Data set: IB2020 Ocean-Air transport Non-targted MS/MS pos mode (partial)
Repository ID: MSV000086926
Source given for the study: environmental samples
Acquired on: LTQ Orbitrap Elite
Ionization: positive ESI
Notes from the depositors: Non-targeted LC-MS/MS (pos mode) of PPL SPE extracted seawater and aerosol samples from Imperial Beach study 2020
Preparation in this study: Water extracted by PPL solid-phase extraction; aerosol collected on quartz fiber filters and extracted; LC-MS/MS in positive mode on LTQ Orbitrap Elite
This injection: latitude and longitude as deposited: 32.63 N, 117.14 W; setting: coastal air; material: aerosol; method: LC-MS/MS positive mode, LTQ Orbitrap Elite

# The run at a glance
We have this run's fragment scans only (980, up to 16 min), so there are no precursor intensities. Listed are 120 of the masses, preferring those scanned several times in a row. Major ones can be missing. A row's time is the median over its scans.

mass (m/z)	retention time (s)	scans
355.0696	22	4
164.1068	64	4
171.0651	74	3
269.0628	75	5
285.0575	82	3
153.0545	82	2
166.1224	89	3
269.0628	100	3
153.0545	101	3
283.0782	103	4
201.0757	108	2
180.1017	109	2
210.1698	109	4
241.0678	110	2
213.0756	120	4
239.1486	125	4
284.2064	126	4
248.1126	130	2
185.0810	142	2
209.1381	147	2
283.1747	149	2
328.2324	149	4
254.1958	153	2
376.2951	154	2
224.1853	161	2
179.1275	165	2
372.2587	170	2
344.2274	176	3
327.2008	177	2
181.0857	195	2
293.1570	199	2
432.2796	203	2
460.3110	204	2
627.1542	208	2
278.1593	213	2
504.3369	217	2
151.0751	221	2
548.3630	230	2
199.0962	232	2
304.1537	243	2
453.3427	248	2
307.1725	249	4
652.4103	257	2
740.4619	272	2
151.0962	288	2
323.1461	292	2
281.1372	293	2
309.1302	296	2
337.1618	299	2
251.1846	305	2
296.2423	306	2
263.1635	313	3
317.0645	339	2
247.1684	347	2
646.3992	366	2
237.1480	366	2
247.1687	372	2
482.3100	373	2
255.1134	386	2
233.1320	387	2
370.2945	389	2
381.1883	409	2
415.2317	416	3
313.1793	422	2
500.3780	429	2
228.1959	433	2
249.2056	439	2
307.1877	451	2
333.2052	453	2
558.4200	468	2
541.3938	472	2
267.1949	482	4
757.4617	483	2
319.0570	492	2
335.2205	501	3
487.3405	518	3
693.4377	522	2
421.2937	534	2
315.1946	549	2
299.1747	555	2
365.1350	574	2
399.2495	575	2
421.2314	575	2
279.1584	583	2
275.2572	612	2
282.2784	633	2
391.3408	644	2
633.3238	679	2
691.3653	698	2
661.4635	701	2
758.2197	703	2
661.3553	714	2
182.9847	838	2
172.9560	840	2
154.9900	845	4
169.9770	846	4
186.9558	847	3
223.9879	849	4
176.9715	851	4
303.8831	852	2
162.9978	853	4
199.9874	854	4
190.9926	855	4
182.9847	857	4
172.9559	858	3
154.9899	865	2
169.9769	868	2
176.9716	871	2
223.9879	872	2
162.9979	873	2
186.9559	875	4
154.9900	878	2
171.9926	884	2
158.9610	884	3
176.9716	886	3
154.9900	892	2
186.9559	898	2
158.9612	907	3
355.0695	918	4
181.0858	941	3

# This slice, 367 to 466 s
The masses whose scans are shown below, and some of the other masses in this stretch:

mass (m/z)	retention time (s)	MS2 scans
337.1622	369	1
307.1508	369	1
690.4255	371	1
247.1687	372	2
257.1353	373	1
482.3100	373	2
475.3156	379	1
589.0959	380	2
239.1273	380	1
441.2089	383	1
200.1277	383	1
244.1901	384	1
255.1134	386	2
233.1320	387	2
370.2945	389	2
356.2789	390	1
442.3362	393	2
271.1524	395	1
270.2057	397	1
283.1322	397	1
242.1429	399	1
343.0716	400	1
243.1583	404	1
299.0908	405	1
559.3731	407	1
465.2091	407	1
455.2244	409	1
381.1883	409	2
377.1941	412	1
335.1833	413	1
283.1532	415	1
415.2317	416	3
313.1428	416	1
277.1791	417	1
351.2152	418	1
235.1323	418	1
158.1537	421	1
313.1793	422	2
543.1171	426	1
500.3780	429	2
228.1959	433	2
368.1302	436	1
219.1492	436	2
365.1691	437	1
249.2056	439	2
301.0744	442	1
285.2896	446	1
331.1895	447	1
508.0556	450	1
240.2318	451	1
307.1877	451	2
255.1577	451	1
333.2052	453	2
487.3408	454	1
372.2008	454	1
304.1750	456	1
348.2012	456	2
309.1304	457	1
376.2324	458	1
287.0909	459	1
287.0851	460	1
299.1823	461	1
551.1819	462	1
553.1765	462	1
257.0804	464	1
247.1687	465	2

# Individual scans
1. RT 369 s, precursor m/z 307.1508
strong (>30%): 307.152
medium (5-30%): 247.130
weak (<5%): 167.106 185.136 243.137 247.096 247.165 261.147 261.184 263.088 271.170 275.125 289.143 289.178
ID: Composition C15H24NaO5+; not identified further. Another ion of the same compound would help confirm this.
Peaks:
  m/z 307.152 C15H24NaO5+ precursor
  m/z 275.125 C14H20NaO4+ (loss of CH4O)
  m/z 263.088 C12H16NaO5+ (loss of C3H8)
  m/z 247.130 C13H20NaO3+ (loss of C2H4O2)
  m/z 167.106 C10H15O2+

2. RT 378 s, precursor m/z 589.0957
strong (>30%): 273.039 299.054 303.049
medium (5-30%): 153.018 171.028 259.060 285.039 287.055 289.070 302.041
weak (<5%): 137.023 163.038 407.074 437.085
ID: Composition C30H21O13+; not identified further.
Peaks:
  m/z 437.085 C23H17O9+
  m/z 407.074 C22H15O8+
  m/z 303.049 C15H11O7+
  m/z 302.041 C15H10O7+•
  m/z 299.054 C16H11O6+
  m/z 289.070 C15H13O6+
  m/z 287.055 C15H11O6+
  m/z 285.039 C15H9O6+
  m/z 273.039 C14H9O6+
  m/z 259.060 C14H11O5+
  m/z 171.028 C7H7O5+
  m/z 153.018 C7H5O4+

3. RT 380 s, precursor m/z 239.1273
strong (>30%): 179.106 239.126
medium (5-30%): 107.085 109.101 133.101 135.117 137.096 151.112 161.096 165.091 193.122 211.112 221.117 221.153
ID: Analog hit: Loliolide | CC1(C)CC(O)CC2(C)OC(=O)C=C12 | [M+H]+ | delta +42.0106 | +C2H2O. (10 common, 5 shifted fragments) That gives C13H18O4 ([M+H]+). The link is tentative.
Peaks:
  m/z 239.126 C13H19O4+ precursor
  m/z 221.117 C13H17O3+ (loss of H2O)
  m/z 193.122 C12H17O2+ (loss of CH2O2)
  m/z 179.106 C11H15O2+ (loss of C2H4O2)
  m/z 165.091 C10H13O2+ (loss of C3H6O2)
  m/z 161.096 C11H13O+ (loss of C2H6O3)
  m/z 151.112 C10H15O+ (loss of C3H4O3)
  m/z 137.096 C9H13O+
  m/z 135.117 C10H15+
  m/z 133.101 C10H13+
  m/z 109.101 C8H13+
  m/z 107.085 C8H11+

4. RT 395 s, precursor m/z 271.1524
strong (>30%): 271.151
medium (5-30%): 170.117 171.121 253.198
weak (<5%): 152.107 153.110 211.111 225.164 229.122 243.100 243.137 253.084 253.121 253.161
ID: Low-mass fragments fit 152.107 C9H14NO+. No formula scored well. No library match.

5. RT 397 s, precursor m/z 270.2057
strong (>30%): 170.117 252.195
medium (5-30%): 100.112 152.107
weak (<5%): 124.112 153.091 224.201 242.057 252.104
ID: C15H28NO3+; most likely C15H27NO3 as [M+H]+. No structure assigned.
Peaks:
  m/z 252.195 C15H26NO2+ (loss of H2O)
  m/z 170.117 C9H16NO2+
  m/z 152.107 C9H14NO+
  m/z 100.112 C6H14N+

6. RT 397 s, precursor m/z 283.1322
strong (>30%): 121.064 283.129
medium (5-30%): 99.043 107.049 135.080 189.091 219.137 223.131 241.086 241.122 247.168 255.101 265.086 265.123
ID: Composition C18H19O3+; not identified further.
Peaks:
  m/z 283.129 C18H19O3+ precursor
  m/z 255.101 C16H15O3+ (loss of C2H4)
  m/z 241.122 C16H17O2+ (loss of C2H2O)
  m/z 241.086 C15H13O3+ (loss of C3H6)
  m/z 189.091 C12H13O2+ (loss of C6H6O)
  m/z 135.080 C9H11O+
  m/z 121.064 C8H9O+
  m/z 107.049 C7H7O+
  m/z 99.043 C5H7O2+

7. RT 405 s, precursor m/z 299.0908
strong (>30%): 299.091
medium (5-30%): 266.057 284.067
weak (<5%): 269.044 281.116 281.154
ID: Likely 5-hydroxy-6,7-dimethoxyflavone, COc1cc2oc(-c3ccccc3)cc(=O)c2c(O)c1OC or a close isomer (C17H14O5, [M+H]+).
Peaks:
  m/z 299.091 C17H15O5+ precursor
  m/z 284.067 C16H12O5+•
  m/z 269.044 C15H9O5+ (loss of C2H6)
  m/z 266.057 C16H10O4+•
Chance of each structure for C17H14O5 [M+H]+:
  5-hydroxy-6,7-dimethoxyflavone, COc1cc2oc(-c3ccccc3)cc(=O)c2c(O)c1OC, p=27%
  not listed, p=73%

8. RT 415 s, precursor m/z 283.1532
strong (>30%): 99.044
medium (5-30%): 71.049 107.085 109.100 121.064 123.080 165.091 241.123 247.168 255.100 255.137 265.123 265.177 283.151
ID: Composition C15H23O5+; not identified further.
Peaks:
  m/z 283.151 C15H23O5+ precursor
  m/z 165.091 C10H13O2+
  m/z 123.080 C8H11O+
  m/z 121.064 C8H9O+
  m/z 109.100 C8H13+
  m/z 107.085 C8H11+
  m/z 99.044 C5H7O2+
  m/z 71.049 C4H7O+
Chance of each structure for C15H22O5 [M+H]+:
  artemisinin, CC1CCC2C(C)C(=O)OC3OC4(C)CCC1C32OO4, p=8%
  2,5,8,11,14-Pentadecanepentone, CC(=O)CCC(=O)CCC(=O)CCC(=O)CCC(C)=O, p=5%
  not listed, p=87%

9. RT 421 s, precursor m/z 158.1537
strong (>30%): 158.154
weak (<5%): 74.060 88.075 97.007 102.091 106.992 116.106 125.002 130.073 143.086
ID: C9H20NO+; most likely C9H19NO as [M+H]+. No structure assigned.

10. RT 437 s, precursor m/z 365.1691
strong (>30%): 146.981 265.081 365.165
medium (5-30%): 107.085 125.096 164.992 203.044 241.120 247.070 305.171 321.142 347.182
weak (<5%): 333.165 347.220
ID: Low-mass fragments fit 125.096 C8H13O+, 107.085 C8H11+. Tentative formulas, best first: C14H31NaO7P+ 0.20. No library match.

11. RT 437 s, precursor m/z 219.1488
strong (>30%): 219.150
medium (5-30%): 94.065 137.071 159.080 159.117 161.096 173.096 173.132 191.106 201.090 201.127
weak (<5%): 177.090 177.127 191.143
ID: [M+H]+ of C13H18N2O, probably 1-cyclohexyl-3-phenylurea, O=C(Nc1ccccc1)NC1CCCCC1. Likely class: Benzene and substituted derivatives.
Peaks:
  m/z 219.150 C13H19N2O+ precursor
  m/z 177.127 C12H17O+ (loss of CH2N2)
  m/z 173.096 C12H13O+ (loss of CH6N2)
  m/z 161.096 C11H13O+ (loss of C2H6N2)
  m/z 159.117 C12H15+ (loss of CH4N2O)
  m/z 159.080 C11H11O+ (loss of C2H8N2)
  m/z 137.071 C7H9N2O+ (loss of C6H10)
  m/z 94.065 C6H8N+
Chance of each structure for C13H18N2O [M+H]+:
  1-cyclohexyl-3-phenylurea, O=C(Nc1ccccc1)NC1CCCCC1, p=74%
  not listed, p=26%

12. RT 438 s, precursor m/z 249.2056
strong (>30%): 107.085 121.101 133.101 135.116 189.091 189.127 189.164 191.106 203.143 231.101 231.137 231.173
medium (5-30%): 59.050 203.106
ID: Best ion formula, uncertain: C13H29O4+. This spectrum alone may not be enough to confirm it.

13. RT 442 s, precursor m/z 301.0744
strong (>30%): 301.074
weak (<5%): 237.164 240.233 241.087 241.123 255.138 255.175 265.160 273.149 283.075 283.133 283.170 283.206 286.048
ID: Reads as calcium adduct ion (CaC12H20NO3Cl+).

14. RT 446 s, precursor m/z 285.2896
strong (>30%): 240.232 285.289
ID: [M+H]+ of C17H36N2O; a weak lead is N-[3-(Dimethylamino)propyl]dodecanamide, CCCCCCCCCCCC(=O)NCCCN(C)C or something close to it. Likely class: Fatty Acyls.
Peaks:
  m/z 285.289 C17H37N2O+ precursor
  m/z 240.232 C15H30NO+ (loss of C2H7N)

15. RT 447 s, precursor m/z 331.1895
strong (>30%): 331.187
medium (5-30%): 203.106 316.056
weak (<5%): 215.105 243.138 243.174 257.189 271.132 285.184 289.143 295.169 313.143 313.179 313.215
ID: C20H27O4+; most likely C20H26O4 as [M+H]+. No structure assigned.
Peaks:
  m/z 331.187 C20H27O4+ precursor
  m/z 313.179 C20H25O3+ (loss of H2O)
  m/z 295.169 C20H23O2+ (loss of 2 H2O)
  m/z 289.143 C17H21O4+ (loss of C3H6)
  m/z 285.184 C19H25O2+ (loss of CH2O2)
  m/z 271.132 C17H19O3+ (loss of C3H8O)
  m/z 257.189 C18H25O+ (loss of C2H2O3)
  m/z 243.174 C17H23O+ (loss of C3H4O3)
  m/z 243.138 C16H19O2+ (loss of C4H8O2)
  m/z 215.105 C14H15O2+
  m/z 203.106 C13H15O2+
Chance of each structure for C20H26O4 [M+H]+:
  CC(C)C1=CC(=O)C2=C(CCC3C(C)(C(=O)O)CCCC23C)C1=O, p=6%
  Triptoquinone B, CC(C)C1=CC(=O)C2=C(CCC3C(C)(CO)C(=O)CCC23C)C1=O, p=3%
  CC1(C(=O)O)CCCC2(C)C1CCC1(C)c3cocc3C(=O)CC12, p=3%
  not listed, p=88%

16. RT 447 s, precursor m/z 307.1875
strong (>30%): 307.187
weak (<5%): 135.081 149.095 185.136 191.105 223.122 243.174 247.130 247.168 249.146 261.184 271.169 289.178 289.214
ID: No formula scored well. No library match.

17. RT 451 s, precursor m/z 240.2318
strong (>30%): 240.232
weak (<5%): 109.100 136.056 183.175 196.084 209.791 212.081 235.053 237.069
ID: Composition C15H30NO+; not identified further. This scan alone may not settle the call.

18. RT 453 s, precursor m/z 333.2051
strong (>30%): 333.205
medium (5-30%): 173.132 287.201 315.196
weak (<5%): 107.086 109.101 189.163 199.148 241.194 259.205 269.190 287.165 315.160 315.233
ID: C20H29O4+; most likely C20H28O4 as [M+H]+. No structure assigned.
Peaks:
  m/z 333.205 C20H29O4+ precursor
  m/z 269.190 C19H25O+ (loss of CH2O2 + H2O)
  m/z 259.205 C18H27O+ (loss of C2H2O3)
  m/z 241.194 C18H25+ (loss of C2H4O4)
  m/z 199.148 C15H19+
  m/z 189.163 C14H21+
  m/z 173.132 C13H17+
  m/z 109.101 C8H13+
  m/z 107.086 C8H11+

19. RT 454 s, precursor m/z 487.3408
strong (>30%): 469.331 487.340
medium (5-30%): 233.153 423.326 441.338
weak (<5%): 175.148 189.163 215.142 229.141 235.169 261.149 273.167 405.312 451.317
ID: C30H47O5+; most likely C30H46O5 as [M+H]+. No structure assigned. Likely class: Prenol lipids.
Peaks:
  m/z 487.340 C30H47O5+ precursor
  m/z 469.331 C30H45O4+ (loss of H2O)
  m/z 423.326 C29H43O2+ (loss of CH2O2 + H2O)
  m/z 233.153 C15H21O2+
  m/z 215.142 C15H19O+
  m/z 189.163 C14H21+
  m/z 175.148 C13H19+
Chance of each structure for C30H46O5 [M+H]+:
  CC1(C(=O)O)CCC2(C)CCC3(C)C(=CC(=O)C4C5(C)CCC(O)(O)C(C)(C)C5CCC43C)C2C1, p=9%
  2-Oxopomolic acid, CC1CCC2(C(=O)O)CCC3(C)C(=CCC4C5(C)CC(=O)C(O)C(C)(C)C5CCC43C)C2C1(C)O, p=8%
  18alpha-Hydroxyglycyrrhetic acid, CC1(C(=O)O)CCC2(C)CCC3(C)C(=CC(=O)C4C5(C)CCC(O)C(C)(C)C5CCC43C)C2(O)C1, p=8%
  CC1(C(=O)O)CCC2(C)CCC3(C)C(=CC(=O)C4C5(C)CC(O)C(O)C(C)(C)C5CCC43C)C2C1, p=6%
  CC1CCC2(C(=O)O)CCC3(C)C(=CCC4C5(C)CC(=O)C(O)C(C)(CO)C5CCC43C)C2C1C, p=4%
  not listed, p=65%

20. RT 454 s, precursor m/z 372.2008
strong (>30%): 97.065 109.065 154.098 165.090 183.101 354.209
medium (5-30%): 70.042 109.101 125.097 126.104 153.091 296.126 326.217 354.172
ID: Tentative formulas, best first: C18H30NO7+ 0.60. Under C18H30NO7+: assigned product ions: 183.101 C10H15O3+, 165.090 C10H13O2+, 153.091 C9H13O2+, 109.101 C8H13+, 109.065 C7H9O+, 97.065 C6H9O+. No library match.

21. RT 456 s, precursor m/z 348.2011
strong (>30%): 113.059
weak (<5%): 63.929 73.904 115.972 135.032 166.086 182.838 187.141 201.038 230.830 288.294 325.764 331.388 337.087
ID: [M+NH4]+ of C16H26O7; best candidate, uncertain: Tetraethylene glycol dimethacrylate, C=C(C)C(=O)OCCOCCOCCOCCOC(=O)C(=C)C.
Peaks:
  m/z 113.059 C6H9O2+
Chance of each structure for C16H26O7 [M+NH4]+:
  Tetraethylene glycol dimethacrylate, C=C(C)C(=O)OCCOCCOCCOCCOC(=O)C(=C)C, p=59%
  not listed, p=41%

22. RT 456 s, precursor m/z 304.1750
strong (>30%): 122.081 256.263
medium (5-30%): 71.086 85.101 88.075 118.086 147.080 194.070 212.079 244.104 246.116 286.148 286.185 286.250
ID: Composition C14H26NO6+; not identified further. This scan alone may not settle the call.
Peaks:
  m/z 147.080 C10H11O+
  m/z 85.101 C6H13+
  m/z 71.086 C5H11+

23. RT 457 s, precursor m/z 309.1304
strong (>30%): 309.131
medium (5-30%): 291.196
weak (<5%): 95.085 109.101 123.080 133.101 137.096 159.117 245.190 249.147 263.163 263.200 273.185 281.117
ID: Best ion formula, uncertain: C14H22NaO6+. Another ion of the same compound would help confirm this.

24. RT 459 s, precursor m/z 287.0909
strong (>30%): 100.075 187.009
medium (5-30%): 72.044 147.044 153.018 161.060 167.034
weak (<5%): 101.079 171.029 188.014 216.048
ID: Low-mass fragments fit 100.075 C5H10NO+, 72.044 C3H6NO+. No formula scored well. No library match.

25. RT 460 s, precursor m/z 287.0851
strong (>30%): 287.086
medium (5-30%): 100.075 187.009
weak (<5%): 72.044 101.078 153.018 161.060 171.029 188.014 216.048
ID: Low-mass fragments fit 100.075 C5H10NO+, 72.044 C3H6NO+. No formula scored well. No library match.

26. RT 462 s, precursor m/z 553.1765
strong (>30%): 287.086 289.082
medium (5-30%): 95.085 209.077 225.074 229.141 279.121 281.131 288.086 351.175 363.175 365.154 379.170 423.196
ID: Low-mass fragments fit 95.085 C7H11+. No formula scored well. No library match.

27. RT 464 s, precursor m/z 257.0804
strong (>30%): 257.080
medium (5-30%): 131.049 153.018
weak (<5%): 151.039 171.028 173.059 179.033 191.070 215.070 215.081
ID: Neutral formula C15H12O4 ([M+H]+); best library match Pinocembrin, SMILES O=C1CC(c2ccccc2)Oc2cc(O)cc(O)c21. Belongs to Flavonoids.
Peaks:
  m/z 257.080 C15H13O4+ precursor
  m/z 215.070 C13H11O3+ (loss of C2H2O)
  m/z 191.070 C11H11O3+ (loss of C4H2O)
  m/z 179.033 C9H7O4+ (loss of C6H6)
  m/z 173.059 C11H9O2+ (loss of C4H4O2)
  m/z 153.018 C7H5O4+
  m/z 151.039 C8H7O3+
  m/z 131.049 C9H7O+

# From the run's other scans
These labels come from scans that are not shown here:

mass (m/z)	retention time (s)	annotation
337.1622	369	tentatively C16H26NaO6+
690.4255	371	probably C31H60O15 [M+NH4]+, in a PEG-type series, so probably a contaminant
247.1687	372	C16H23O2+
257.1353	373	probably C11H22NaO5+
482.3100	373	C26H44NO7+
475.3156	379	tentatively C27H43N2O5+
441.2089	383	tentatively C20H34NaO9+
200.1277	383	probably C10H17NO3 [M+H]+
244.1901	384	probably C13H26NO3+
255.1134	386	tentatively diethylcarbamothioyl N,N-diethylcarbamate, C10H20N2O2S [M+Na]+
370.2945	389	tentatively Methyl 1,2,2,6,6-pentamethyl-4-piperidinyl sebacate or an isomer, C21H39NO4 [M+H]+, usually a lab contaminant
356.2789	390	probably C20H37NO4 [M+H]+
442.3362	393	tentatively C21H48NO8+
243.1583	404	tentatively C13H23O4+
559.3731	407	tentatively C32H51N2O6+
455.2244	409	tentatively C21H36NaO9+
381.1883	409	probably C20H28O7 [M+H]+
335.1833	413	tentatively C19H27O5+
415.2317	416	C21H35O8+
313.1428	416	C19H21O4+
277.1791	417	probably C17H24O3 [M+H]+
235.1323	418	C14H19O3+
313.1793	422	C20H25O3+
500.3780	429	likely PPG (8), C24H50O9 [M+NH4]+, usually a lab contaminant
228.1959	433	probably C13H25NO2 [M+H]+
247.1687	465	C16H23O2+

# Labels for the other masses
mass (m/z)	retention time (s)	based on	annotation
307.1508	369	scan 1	probably C15H24NaO5+
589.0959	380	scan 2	C30H21O13+
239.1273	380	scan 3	probably C13H18O4 [M+H]+
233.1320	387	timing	probably [M+H]+ of the molecule that gives 255.1134 (tentatively diethylcarbamothioyl N,N-diethylcarbamate)
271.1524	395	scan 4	no label
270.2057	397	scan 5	probably C15H27NO3 [M+H]+
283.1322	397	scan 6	C18H19O3+
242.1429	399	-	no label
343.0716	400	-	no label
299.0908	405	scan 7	likely 5-hydroxy-6,7-dimethoxyflavone or an isomer, C17H14O5 [M+H]+
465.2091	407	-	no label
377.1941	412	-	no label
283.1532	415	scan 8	C15H23O5+
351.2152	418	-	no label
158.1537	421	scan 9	probably C9H19NO [M+H]+
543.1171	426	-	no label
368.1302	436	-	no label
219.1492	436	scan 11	likely 1-cyclohexyl-3-phenylurea, C13H18N2O [M+H]+
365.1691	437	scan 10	no label
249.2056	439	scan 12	tentatively C13H29O4+
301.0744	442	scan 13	probably a calcium adduct ion
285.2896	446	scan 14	tentatively N-[3-(Dimethylamino)propyl]dodecanamide or an isomer, C17H36N2O [M+H]+, usually a lab contaminant
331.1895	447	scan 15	probably C20H26O4 [M+H]+
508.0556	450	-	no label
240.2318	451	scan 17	probably C15H30NO+
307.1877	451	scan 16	no label
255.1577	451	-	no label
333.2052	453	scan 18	probably C20H28O4 [M+H]+
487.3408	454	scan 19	probably C30H46O5 [M+H]+
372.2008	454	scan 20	no label
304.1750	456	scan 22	probably C14H26NO6+
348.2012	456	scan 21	tentatively Tetraethylene glycol dimethacrylate, C16H26O7 [M+NH4]+, usually a lab contaminant
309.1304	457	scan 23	tentatively C14H22NaO6+
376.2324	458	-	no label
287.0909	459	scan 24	no label
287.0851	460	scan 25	no label
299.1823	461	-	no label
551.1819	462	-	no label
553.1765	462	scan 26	no label
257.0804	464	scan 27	putatively Pinocembrin, C15H12O4 [M+H]+

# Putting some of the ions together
- At 386 s, 2 masses probably come from one molecule, tentatively diethylcarbamothioyl N,N-diethylcarbamate (C10H20N2O2S): 255.1134 [M+Na]+ and 233.1320 [M+H]+.